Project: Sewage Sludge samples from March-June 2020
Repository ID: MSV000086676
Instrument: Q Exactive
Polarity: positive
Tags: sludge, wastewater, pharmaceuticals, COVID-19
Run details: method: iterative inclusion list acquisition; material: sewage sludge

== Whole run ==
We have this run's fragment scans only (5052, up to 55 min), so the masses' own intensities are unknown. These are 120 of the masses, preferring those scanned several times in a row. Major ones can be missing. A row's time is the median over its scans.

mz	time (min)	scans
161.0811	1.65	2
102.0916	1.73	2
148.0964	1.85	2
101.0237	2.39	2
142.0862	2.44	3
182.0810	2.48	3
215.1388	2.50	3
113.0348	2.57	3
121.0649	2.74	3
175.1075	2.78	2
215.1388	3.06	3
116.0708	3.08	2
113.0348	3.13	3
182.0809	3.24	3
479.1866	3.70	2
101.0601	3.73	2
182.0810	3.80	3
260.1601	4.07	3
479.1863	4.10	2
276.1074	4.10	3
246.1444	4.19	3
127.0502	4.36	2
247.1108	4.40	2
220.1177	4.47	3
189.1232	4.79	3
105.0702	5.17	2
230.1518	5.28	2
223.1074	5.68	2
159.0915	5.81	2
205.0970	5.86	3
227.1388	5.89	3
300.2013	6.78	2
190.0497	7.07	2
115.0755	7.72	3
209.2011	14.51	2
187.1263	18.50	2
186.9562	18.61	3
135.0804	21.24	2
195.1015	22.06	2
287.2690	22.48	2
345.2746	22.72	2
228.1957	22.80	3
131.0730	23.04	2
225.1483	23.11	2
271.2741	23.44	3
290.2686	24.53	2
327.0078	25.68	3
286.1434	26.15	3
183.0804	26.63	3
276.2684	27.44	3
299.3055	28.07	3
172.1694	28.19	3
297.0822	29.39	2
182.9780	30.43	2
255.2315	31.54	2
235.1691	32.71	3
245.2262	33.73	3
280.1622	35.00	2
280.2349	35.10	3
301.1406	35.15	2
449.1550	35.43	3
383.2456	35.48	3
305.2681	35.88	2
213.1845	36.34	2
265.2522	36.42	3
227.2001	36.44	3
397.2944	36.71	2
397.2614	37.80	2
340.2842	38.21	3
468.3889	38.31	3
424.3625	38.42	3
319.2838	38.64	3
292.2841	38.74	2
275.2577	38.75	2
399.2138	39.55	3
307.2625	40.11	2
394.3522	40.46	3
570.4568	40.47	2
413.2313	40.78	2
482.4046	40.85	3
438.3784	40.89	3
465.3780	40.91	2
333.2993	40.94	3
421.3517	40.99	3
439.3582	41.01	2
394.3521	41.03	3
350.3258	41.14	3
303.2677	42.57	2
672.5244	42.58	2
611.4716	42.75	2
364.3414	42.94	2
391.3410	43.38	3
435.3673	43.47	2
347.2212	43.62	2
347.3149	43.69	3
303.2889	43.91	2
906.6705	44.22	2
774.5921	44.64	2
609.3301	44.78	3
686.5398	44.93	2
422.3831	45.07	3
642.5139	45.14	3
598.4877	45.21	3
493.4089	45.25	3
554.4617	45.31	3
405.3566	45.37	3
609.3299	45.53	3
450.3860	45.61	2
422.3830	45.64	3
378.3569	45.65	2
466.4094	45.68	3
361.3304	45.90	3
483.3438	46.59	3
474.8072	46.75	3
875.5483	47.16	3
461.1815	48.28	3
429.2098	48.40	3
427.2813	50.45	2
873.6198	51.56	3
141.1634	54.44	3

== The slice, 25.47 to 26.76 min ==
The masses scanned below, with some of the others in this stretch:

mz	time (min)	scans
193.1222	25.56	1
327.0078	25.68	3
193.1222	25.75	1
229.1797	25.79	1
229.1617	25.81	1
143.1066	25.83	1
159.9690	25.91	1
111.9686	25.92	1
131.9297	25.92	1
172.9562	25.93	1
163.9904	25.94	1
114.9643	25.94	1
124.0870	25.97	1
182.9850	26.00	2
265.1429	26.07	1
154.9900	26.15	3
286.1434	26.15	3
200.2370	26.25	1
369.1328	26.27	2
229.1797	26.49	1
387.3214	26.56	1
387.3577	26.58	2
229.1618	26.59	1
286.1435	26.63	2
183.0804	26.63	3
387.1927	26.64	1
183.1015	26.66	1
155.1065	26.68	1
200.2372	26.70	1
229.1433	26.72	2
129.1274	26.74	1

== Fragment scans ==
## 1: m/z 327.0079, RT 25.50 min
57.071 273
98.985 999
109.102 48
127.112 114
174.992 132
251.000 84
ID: Composition C9H19Cl3O4P+; not identified further.

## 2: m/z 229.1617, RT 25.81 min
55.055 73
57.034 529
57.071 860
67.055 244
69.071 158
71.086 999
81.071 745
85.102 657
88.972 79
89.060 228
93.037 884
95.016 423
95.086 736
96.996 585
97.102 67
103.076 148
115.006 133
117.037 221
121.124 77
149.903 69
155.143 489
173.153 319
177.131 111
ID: Small ions: 95.086 C7H11+, 85.102 C6H13+, 81.071 C6H9+.

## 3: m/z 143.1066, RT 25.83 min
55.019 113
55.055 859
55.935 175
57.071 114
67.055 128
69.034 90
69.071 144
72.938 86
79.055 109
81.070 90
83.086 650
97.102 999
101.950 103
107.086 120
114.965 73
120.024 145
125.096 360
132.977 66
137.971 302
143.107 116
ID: [M+H]+ of C8H14O2; best candidate, uncertain: gamma-Octanolactone, CCCCC1CCC(=O)O1. Class: Lactones.
Ranked candidates for C8H14O2 [M+H]+: gamma-Octanolactone, CCCCC1CCC(=O)O1 (0.50) | CCCC1CCCC(=O)O1 (0.17) | not listed (0.33)
Peaks: 55.019 C3H3O+ (loss of C5H12O) | 55.055 C4H7+ (loss of C4H8O2) | 57.071 C4H9+ (loss of C4H6O2) | 67.055 C5H7+ (loss of C3H8O2) | 69.034 C4H5O+ (loss of C4H10O) | 69.071 C5H9+ (loss of C3H6O2) | 79.055 C6H7+ | 81.070 C6H9+ (loss of C2H6O2) | 83.086 C6H11+ (loss of C2H4O2) | 97.102 C7H13+ (loss of CH2O2) | 107.086 C8H11+ (loss of 2 H2O) | 125.096 C8H13O+ (loss of H2O) | 143.107 C8H15O2+ precursor

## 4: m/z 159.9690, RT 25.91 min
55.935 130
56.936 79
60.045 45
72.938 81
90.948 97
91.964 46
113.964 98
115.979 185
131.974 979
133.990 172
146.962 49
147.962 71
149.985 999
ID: Reads as inorganic or metal-containing ion.

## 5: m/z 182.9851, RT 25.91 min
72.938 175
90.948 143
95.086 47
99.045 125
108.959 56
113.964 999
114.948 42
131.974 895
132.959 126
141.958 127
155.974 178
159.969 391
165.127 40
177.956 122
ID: Reads as inorganic or metal-containing ion.

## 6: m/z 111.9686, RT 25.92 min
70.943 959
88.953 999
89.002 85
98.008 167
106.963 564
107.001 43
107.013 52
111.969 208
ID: Reads as inorganic or metal-containing ion.

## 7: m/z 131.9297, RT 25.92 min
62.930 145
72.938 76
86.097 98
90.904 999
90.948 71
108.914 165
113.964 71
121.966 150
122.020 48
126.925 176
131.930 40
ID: Reads as iron adduct ion (FeC2H3NCl+).

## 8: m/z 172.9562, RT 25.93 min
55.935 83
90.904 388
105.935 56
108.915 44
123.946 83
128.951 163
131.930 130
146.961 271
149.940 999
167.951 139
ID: Reads as inorganic or metal-containing ion.

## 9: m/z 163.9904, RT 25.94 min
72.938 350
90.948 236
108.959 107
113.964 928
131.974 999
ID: Reads as inorganic or metal-containing ion.

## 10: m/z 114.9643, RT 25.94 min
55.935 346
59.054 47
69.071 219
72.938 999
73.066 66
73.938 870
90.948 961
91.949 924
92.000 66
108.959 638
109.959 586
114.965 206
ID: Reads as inorganic or metal-containing ion.

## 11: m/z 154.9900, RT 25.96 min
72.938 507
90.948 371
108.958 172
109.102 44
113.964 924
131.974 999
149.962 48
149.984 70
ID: Reads as inorganic or metal-containing ion.

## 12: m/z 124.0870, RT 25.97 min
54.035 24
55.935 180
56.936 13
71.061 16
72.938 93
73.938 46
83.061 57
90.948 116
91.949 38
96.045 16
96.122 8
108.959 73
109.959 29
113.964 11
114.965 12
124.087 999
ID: Reads as inorganic or metal-containing ion.

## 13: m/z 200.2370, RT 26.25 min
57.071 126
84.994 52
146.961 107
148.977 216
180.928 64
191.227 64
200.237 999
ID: Ion formula probably C13H30N+.

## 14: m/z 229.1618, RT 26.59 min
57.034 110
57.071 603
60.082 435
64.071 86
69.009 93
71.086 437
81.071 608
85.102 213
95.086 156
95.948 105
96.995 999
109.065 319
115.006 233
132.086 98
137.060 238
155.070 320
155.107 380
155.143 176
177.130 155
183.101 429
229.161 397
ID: Small ions: 155.143 C10H19O+, 95.086 C7H11+, 85.102 C6H13+, 81.071 C6H9+, 71.086 C5H11+.

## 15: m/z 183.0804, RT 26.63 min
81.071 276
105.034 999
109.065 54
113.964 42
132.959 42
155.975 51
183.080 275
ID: Best structure, with high confidence: Benzophenone, O=C(c1ccccc1)c1ccccc1 (C13H10O, [M+H]+). Class: Benzene and substituted derivatives.
Ranked candidates for C13H10O [M+H]+: Benzophenone, O=C(c1ccccc1)c1ccccc1 (0.91) | not listed (0.09)
Peaks: 105.034 C7H5O+ benzoyl | 183.080 C13H11O+ precursor

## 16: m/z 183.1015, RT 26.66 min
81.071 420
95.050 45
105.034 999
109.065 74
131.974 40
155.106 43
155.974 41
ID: Composition C10H15O3+; not identified further.
Peaks: 81.071 C6H9+ | 95.050 C6H7O+ (loss of C4H8O2) | 105.034 C7H5O+ | 109.065 C7H9O+ (loss of C3H6O2)

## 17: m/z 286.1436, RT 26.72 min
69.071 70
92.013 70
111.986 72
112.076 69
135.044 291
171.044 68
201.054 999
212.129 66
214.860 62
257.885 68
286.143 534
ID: Composition C17H20NO3+; not identified further. Class: Benzodioxoles.
Peaks: 69.071 C5H9+ | 112.076 C6H10NO+ | 135.044 C8H7O2+ | 171.044 C11H7O2+ | 201.054 C12H9O3+ (loss of C5H11N) | 286.143 C17H20NO3+ precursor

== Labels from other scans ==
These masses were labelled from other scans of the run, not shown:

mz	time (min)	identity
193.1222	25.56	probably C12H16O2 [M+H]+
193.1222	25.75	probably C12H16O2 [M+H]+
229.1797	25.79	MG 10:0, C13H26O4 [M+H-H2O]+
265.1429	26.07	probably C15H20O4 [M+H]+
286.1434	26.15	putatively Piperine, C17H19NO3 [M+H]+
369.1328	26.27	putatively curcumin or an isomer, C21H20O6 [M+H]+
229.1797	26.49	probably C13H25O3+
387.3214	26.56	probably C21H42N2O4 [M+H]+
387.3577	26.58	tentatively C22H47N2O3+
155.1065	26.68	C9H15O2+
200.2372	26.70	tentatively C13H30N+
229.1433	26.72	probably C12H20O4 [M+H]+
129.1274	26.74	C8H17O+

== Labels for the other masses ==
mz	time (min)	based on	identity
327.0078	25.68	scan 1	probably C9H19Cl3O4P+
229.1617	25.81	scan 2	unassigned
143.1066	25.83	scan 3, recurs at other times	tentatively gamma-Octanolactone, C8H14O2 [M+H]+ (perhaps background, or a peak's tail)
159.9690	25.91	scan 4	probably an inorganic or metal-containing ion
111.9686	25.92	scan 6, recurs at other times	probably an inorganic or metal-containing ion (perhaps background, or a peak's tail)
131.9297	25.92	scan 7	probably an iron adduct ion
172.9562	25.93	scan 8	probably an inorganic or metal-containing ion
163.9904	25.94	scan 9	probably an inorganic or metal-containing ion
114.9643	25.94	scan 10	probably an inorganic or metal-containing ion
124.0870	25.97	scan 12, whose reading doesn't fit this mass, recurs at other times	unassigned (perhaps background, or a peak's tail)
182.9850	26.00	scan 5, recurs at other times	probably an inorganic or metal-containing ion (perhaps background, or a peak's tail)
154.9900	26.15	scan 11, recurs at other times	probably an inorganic or metal-containing ion (perhaps background, or a peak's tail)
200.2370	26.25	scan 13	tentatively C13H30N+
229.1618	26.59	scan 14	unassigned
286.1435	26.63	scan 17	C17H20NO3+
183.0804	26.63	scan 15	Benzophenone, C13H10O [M+H]+, usually a lab contaminant
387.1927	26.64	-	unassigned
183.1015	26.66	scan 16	C10H15O3+